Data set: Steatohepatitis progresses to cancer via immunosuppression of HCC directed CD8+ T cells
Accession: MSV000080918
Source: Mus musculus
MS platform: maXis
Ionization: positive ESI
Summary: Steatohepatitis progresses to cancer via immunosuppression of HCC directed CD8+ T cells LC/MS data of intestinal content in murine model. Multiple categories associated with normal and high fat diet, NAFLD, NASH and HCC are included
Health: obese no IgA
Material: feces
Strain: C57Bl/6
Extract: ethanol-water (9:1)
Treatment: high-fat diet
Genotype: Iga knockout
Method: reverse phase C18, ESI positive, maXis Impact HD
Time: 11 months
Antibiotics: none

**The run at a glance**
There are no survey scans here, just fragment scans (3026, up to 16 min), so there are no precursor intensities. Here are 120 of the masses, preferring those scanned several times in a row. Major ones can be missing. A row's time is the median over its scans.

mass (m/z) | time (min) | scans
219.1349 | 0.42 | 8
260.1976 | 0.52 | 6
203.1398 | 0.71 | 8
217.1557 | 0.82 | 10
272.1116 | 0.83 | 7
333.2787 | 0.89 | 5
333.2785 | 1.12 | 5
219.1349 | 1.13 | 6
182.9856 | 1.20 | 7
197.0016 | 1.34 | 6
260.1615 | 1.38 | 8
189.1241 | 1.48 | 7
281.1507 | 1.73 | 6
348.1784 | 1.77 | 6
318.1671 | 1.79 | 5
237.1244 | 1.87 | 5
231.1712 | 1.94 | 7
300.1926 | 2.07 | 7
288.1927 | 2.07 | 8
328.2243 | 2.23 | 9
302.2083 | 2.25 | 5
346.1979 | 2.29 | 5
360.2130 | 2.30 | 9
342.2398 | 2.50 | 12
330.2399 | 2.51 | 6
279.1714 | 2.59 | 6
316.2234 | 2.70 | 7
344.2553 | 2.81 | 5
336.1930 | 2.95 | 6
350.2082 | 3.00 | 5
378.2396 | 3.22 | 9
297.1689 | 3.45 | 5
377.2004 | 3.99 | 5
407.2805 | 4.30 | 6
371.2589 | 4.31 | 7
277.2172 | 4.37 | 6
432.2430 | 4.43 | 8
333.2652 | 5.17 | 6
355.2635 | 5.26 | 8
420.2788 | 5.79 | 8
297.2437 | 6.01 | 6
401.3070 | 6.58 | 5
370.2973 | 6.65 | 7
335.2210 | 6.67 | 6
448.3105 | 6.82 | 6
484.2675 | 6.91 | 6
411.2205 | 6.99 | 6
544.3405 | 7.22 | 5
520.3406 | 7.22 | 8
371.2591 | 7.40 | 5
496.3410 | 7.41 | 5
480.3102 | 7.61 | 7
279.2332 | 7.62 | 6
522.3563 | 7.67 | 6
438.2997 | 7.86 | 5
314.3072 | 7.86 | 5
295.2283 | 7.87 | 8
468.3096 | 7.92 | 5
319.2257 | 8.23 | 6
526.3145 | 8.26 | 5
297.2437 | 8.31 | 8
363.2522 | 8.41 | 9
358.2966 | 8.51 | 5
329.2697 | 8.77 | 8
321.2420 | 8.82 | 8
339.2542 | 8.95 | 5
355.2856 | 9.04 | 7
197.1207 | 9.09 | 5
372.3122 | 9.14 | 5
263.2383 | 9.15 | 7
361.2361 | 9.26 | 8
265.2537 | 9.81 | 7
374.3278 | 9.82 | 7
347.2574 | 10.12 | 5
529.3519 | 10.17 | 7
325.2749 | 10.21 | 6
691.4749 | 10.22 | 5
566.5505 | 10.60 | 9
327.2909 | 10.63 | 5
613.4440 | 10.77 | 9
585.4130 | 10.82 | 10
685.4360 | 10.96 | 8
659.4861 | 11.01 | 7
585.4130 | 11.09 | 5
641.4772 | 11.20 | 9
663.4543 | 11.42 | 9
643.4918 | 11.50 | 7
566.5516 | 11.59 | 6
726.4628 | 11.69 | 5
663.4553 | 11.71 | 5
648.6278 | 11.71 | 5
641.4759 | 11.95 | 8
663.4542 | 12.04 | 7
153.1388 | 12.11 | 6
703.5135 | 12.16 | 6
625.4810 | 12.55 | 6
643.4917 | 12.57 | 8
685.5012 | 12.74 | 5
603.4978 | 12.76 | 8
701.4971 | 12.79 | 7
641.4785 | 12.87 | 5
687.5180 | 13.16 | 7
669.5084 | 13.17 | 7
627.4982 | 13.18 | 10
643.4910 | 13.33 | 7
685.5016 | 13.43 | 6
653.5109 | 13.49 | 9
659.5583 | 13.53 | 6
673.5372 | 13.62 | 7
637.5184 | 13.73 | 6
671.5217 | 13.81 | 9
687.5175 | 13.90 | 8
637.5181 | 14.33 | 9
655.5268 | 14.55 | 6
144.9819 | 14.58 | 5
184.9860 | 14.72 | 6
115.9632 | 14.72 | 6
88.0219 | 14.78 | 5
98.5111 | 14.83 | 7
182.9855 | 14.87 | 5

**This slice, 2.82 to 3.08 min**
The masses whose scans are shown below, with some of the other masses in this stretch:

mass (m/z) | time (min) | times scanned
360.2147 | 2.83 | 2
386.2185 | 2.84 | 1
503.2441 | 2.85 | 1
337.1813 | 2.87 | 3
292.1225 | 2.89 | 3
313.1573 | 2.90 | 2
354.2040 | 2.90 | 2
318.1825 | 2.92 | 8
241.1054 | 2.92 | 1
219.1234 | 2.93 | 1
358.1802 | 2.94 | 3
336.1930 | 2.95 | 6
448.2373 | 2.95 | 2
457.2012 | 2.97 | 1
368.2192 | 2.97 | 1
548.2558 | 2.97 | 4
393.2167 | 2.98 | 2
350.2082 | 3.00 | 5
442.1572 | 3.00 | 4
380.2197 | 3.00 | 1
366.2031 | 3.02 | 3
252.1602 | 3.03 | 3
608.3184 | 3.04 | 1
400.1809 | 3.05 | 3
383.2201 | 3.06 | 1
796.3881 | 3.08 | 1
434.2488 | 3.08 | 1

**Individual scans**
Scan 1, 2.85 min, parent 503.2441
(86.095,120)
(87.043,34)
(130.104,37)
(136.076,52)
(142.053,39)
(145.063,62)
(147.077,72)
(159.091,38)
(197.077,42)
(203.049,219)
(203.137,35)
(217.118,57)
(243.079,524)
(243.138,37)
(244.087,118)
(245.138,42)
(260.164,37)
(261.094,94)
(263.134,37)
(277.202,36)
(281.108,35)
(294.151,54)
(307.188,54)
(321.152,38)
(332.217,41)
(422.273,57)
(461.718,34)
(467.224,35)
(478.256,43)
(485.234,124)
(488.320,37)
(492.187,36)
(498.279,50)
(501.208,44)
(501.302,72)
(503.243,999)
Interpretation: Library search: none. Candidate ion formulas, none certain: C23H39N2O8S+, score 0.27. Precursor loses H2O to 485.234. Low-mass fragments fit 87.043 C4H7O2+.

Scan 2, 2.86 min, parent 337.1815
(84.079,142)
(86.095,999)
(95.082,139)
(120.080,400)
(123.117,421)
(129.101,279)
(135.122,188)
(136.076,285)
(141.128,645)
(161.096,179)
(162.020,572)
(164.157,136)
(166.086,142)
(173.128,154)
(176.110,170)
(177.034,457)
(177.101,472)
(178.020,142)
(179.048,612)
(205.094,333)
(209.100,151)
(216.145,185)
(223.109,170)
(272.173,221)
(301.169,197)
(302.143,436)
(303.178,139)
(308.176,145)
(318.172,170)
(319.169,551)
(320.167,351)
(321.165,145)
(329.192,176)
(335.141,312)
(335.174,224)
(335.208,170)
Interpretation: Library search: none. No formula scored well. Precursor loses H2O to 319.169, H2O + NH3 to 302.143. Low-mass fragments fit 141.128 C9H17O+, 136.076 C8H10NO+, 123.117 C9H15+, 120.080 C8H10N+. Possible markers: 136.076 (tyrosine immonium), 120.080 (phenylalanine immonium).

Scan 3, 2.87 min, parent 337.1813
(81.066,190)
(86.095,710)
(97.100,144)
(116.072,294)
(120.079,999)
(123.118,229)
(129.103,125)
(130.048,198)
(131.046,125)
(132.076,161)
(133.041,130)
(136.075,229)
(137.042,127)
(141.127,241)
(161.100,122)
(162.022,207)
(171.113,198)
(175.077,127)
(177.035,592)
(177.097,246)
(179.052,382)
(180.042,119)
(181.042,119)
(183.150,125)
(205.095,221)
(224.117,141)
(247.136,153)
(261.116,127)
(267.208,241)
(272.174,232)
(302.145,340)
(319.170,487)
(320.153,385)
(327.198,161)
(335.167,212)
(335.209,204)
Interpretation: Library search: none. No formula scored well. Precursor loses NH3 to 320.153, H2O to 319.170. Low-mass fragments fit 129.103 C6H13N2O+, 123.118 C9H15+.

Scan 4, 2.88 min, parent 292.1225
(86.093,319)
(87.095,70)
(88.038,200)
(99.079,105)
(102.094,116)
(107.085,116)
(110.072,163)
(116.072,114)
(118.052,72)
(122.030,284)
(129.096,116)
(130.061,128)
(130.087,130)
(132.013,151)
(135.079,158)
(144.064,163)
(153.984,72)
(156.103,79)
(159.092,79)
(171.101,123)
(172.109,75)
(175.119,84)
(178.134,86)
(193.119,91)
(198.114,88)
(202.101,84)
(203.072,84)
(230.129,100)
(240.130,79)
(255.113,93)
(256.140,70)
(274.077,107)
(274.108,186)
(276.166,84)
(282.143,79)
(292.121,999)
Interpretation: Ion formula probably C12H22NO5S+. A better scan would help confirm this.

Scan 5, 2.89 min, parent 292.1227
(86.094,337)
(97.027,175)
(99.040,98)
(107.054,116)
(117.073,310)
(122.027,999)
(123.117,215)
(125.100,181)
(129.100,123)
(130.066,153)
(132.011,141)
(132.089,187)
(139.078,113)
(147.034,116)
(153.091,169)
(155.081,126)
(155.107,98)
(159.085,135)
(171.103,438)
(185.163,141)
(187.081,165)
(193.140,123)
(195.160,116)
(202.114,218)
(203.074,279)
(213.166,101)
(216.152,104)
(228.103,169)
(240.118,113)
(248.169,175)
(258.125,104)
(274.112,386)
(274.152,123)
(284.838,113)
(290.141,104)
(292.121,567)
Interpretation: Likely formula C12H21NO5S ([M+H]+, ion C12H22NO5S+).

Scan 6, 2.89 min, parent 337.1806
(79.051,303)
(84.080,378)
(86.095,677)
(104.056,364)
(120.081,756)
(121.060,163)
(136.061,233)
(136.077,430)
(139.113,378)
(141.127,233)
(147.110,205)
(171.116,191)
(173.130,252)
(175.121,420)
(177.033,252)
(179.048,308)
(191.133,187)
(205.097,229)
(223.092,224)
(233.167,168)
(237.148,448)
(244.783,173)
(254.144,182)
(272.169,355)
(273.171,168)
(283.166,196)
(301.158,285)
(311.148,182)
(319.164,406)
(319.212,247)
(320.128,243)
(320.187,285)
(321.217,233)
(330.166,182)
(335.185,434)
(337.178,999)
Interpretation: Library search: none. No formula scored well. Precursor loses 2 H2O to 301.158. Low-mass fragments fit 136.077 C8H10NO+, 120.081 C8H10N+, 84.080 C5H10N+. Possible markers: 136.077 (tyrosine immonium), 120.081 (phenylalanine immonium), 84.080 (lysine or pipecolate immonium).

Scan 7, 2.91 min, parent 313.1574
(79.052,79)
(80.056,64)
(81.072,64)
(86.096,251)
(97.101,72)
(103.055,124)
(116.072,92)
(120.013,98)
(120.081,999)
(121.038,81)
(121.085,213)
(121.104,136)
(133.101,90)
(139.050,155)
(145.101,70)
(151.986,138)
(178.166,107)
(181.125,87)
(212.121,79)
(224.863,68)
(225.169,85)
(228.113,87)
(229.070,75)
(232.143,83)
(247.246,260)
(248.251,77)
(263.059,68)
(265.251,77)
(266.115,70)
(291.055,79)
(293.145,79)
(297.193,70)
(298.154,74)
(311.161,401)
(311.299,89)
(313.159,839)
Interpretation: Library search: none. No formula scored well. Low-mass fragments fit 145.101 C11H13+, 139.050 C6H7N2O2+, 133.101 C10H13+, 120.081 C8H10N+, 103.055 C8H7+, 97.101 C7H13+, 86.096 C5H12N+. Possible markers: 120.081 (phenylalanine immonium), 86.096 (leucine or isoleucine immonium).

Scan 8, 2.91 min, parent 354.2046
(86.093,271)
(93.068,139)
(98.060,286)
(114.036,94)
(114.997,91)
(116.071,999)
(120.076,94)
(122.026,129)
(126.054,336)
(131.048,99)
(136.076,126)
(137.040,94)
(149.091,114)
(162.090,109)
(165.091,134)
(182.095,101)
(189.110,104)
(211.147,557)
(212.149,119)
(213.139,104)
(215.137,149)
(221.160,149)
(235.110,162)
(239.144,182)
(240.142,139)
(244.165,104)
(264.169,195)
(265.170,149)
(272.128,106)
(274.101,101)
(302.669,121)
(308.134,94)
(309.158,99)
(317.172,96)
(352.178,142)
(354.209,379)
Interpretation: Ion formula probably C17H28N3O5+. A better scan would help confirm this. Estimated probability 0.76.
Fragment ions: 98.060: C5H8NO+; 116.071: C5H10NO2+; 120.076: C3H10N3O2+; 136.076: C8H10NO+; 165.091: C10H13O2+; 182.095: C13H12N+; 211.147: C16H19+; 213.139: C14H17N2+; 235.110: C15H13N3+•; 244.165: C11H22N3O3+; 264.169: C14H22N3O2+ loss of C3H6O3; 272.128: C16H18NO3+

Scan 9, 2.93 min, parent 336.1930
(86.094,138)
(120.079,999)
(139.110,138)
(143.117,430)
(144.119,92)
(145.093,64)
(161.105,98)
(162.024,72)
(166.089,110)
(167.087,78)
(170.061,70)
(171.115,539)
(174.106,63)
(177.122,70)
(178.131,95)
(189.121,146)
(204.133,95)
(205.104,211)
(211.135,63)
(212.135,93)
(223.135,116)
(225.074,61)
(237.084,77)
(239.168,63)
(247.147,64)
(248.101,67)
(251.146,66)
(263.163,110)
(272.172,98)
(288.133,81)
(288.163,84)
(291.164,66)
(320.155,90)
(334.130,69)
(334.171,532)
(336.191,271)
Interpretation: Composition C17H26N3O4+; not identified further. A better scan would help confirm this.

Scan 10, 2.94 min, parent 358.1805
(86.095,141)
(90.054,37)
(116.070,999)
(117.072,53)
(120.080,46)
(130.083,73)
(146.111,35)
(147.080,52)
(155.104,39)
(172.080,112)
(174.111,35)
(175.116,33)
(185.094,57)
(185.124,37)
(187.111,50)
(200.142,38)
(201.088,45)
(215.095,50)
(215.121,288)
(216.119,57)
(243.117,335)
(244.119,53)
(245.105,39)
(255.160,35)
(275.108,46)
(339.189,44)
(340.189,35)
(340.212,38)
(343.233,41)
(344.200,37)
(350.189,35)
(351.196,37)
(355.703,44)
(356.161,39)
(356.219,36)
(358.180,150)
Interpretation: Likely formula C16H27N3O4S ([M+H]+, ion C16H28N3O4S+). Estimated probability 0.81. Class: Carboxylic acids and derivatives.
Fragment ions: 116.070: C5H10NO2+; 120.080: C8H10N+; 147.080: C10H11O+; 172.080: C8H14NOS+; 187.111: C13H15O+; 201.088: C8H13N2O4+; 215.121: C10H19N2OS+; 243.117: C11H19N2O2S+; 358.180: C16H28N3O4S+ precursor

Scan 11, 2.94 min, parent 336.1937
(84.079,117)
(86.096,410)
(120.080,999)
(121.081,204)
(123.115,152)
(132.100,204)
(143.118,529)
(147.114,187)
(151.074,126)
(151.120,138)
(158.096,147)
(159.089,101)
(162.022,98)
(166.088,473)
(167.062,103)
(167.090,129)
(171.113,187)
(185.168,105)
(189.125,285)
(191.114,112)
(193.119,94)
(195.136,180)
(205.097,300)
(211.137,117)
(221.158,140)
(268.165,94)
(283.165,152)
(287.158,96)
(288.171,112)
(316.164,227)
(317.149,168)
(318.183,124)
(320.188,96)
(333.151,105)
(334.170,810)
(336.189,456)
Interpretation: Ion formula probably C17H26N3O4+. Estimated probability 0.65.
Fragment ions: 86.096: C5H12N+; 120.080: C8H10N+; 143.118: C7H15N2O+; 151.074: C7H9N3O+•; 158.096: C11H12N+; 171.113: C8H15N2O2+; 189.125: C11H15N3+•; 193.119: C7H17N2O4+; 195.136: C10H17N3O+•; 205.097: C11H13N2O2+; 268.165: C13H22N3O3+ loss of C4H4O; 283.165: C14H23N2O4+ loss of C3H3N; 288.171: C16H22N3O2+ loss of CH4O2; 318.183: C17H24N3O3+ loss of H2O; 336.189: C17H26N3O4+ precursor
Possible structures for C17H25N3O4 [M+H]+ (probability): Gly-Leu-Phe, CC(C)CC(NC(=O)CN)C(=O)NC(Cc1ccccc1)C(=O)O 0.20; Leu-Gly-Phe, CC(C)CC(N)C(=O)NCC(=O)NC(Cc1ccccc1)C(=O)O 0.12; Phe-Gly-Leu, CC(C)CC(NC(=O)CNC(=O)C(N)Cc1ccccc1)C(=O)O 0.09; Ile-Gly-Phe, CCC(C)C(N)C(=O)NCC(=O)NC(Cc1ccccc1)C(=O)O 0.04; Phe-Gly-Ile, CCC(C)C(NC(=O)CNC(=O)C(N)Cc1ccccc1)C(=O)O 0.03; none of these 0.52

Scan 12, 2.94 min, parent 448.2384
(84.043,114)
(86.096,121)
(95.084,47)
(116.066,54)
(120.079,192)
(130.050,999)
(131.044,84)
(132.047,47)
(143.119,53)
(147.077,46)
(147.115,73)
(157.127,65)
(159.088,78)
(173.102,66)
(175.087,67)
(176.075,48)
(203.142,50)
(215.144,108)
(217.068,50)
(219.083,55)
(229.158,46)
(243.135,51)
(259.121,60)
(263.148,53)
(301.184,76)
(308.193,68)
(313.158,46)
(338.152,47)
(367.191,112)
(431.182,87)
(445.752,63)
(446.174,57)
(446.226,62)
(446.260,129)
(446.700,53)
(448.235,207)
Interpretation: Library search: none. No formula scored well. Low-mass fragments fit 130.050 C5H8NO3+, 86.096 C5H12N+.

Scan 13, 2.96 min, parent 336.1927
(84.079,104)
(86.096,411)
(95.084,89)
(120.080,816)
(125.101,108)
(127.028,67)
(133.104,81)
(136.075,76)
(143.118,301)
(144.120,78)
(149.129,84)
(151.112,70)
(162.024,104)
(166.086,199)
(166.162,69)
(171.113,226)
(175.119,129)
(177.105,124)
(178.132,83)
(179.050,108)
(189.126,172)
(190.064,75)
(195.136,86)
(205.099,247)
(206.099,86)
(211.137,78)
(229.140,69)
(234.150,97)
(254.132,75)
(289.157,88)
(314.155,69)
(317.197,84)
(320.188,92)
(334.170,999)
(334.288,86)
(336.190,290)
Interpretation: Ion formula probably C17H26N3O4+.

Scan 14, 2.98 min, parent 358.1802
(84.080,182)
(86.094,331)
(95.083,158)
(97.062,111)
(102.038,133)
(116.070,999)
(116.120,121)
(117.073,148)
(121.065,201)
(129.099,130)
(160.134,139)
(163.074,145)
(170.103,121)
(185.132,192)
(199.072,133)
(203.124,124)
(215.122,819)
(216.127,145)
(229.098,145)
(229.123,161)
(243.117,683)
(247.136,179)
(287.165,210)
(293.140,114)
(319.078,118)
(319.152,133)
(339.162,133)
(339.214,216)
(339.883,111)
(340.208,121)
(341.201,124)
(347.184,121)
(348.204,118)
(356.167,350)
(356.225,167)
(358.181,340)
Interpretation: Ion formula probably C16H28N3O4S+. Estimated probability 0.59.
Fragment ions: 84.080: C5H10N+; 102.038: C4H8NS+; 116.070: C5H10NO2+; 121.065: C8H9O+; 160.134: C8H18NO2+; 163.074: C8H9N3O+•; 185.132: C14H17+; 199.072: C8H11N2O4+; 215.122: C10H19N2OS+; 229.098: C13H13N2O2+; 229.123: C15H17O2+; 243.117: C11H19N2O2S+; 247.136: C12H23O3S+; 339.162: C16H25N3O3S+•; 358.181: C16H28N3O4S+ precursor

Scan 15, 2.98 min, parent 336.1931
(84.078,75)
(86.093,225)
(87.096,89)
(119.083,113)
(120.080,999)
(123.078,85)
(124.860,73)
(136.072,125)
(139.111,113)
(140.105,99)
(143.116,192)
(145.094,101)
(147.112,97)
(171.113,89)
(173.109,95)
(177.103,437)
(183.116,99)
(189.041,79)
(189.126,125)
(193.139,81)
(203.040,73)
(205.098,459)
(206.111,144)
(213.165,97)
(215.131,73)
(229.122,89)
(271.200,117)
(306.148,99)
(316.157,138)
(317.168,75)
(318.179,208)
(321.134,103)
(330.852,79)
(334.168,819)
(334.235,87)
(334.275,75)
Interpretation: Ion formula probably C17H26N3O4+. Estimated probability 0.61.
Fragment ions: 119.083: C4H11N2O2+; 120.080: C8H10N+; 136.072: C3H10N3O3+; 139.111: C9H15O+; 147.112: C6H15N2O2+; 171.113: C8H15N2O2+; 177.103: C10H13N2O+; 183.116: C14H15+; 205.098: C11H13N2O2+; 229.122: C15H17O2+; 318.179: C17H24N3O3+ loss of H2O
Possible structures for C17H25N3O4 [M+H]+ (probability): Phe-Gly-Leu, CC(C)CC(NC(=O)CNC(=O)C(N)Cc1ccccc1)C(=O)O 0.15; Leu-Gly-Phe, CC(C)CC(N)C(=O)NCC(=O)NC(Cc1ccccc1)C(=O)O 0.09; Gly-Leu-Phe, CC(C)CC(NC(=O)CN)C(=O)NC(Cc1ccccc1)C(=O)O 0.06; Gly-Phe-Leu, CC(C)CC(NC(=O)C(Cc1ccccc1)NC(=O)CN)C(=O)O 0.04; Phe-Gly-Ile, CCC(C)C(NC(=O)CNC(=O)C(N)Cc1ccccc1)C(=O)O 0.04; none of these 0.62

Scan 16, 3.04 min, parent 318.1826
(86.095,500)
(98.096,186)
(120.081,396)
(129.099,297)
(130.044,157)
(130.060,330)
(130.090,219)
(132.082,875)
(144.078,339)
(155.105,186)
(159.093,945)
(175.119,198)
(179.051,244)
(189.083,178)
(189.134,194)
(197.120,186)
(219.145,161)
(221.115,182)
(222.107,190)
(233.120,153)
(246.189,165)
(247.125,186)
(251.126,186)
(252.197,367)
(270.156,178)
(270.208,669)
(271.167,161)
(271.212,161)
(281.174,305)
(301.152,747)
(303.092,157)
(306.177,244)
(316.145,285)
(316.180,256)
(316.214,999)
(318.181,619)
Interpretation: Ion formula probably C17H24N3O3+.

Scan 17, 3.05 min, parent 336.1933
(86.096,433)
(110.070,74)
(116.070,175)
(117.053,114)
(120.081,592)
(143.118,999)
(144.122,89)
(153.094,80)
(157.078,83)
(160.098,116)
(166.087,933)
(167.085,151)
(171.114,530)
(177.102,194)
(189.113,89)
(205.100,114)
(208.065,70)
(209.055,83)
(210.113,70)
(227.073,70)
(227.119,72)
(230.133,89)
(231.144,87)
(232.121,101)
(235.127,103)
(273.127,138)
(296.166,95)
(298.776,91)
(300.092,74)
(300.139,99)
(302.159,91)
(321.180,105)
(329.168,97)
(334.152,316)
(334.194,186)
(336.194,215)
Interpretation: Ion formula probably C17H26N3O4+. Estimated probability 0.67.
Fragment ions: 86.096: C5H12N+; 110.070: C5H8N3+; 116.070: C5H10NO2+; 120.081: C8H10N+; 143.118: C7H15N2O+; 160.098: C10H12N2+•; 166.087: C9H12NO2+; 167.085: C13H11+; 171.114: C8H15N2O2+; 177.102: C10H13N2O+; 189.113: C9H17O4+; 205.100: C16H13+; 209.055: C9H9N2O4+; 210.113: C11H16NO3+; 227.119: C14H15N2O+; 232.121: C13H16N2O2+•; 336.194: C17H26N3O4+ precursor
Possible structures for C17H25N3O4 [M+H]+ (probability): Gly-Leu-Phe, CC(C)CC(NC(=O)CN)C(=O)NC(Cc1ccccc1)C(=O)O 0.21; Leu-Gly-Phe, CC(C)CC(N)C(=O)NCC(=O)NC(Cc1ccccc1)C(=O)O 0.10; Gly-Ile-Phe, CCC(C)C(NC(=O)CN)C(=O)NC(Cc1ccccc1)C(=O)O 0.06; Ile-Gly-Phe, CCC(C)C(N)C(=O)NCC(=O)NC(Cc1ccccc1)C(=O)O 0.04; none of these 0.59

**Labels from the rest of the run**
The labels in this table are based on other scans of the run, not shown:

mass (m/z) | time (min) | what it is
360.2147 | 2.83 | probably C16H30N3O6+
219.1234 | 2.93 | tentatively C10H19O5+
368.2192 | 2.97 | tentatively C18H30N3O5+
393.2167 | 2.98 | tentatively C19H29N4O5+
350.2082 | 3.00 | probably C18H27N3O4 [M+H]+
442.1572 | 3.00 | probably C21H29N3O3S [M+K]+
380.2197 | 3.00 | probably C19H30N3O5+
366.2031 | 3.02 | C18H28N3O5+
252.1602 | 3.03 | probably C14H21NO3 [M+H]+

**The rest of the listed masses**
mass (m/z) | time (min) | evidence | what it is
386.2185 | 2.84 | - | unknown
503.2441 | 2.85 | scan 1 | unknown
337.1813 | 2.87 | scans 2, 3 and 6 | unknown
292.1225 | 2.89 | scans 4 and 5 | probably C12H21NO5S [M+H]+
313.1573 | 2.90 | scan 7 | unknown
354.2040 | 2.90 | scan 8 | tentatively C17H28N3O5+
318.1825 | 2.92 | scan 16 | tentatively C17H24N3O3+
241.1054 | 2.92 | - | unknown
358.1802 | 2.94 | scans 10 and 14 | probably C16H27N3O4S [M+H]+
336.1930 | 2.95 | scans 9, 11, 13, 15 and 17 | probably C17H26N3O4+
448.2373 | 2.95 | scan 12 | unknown
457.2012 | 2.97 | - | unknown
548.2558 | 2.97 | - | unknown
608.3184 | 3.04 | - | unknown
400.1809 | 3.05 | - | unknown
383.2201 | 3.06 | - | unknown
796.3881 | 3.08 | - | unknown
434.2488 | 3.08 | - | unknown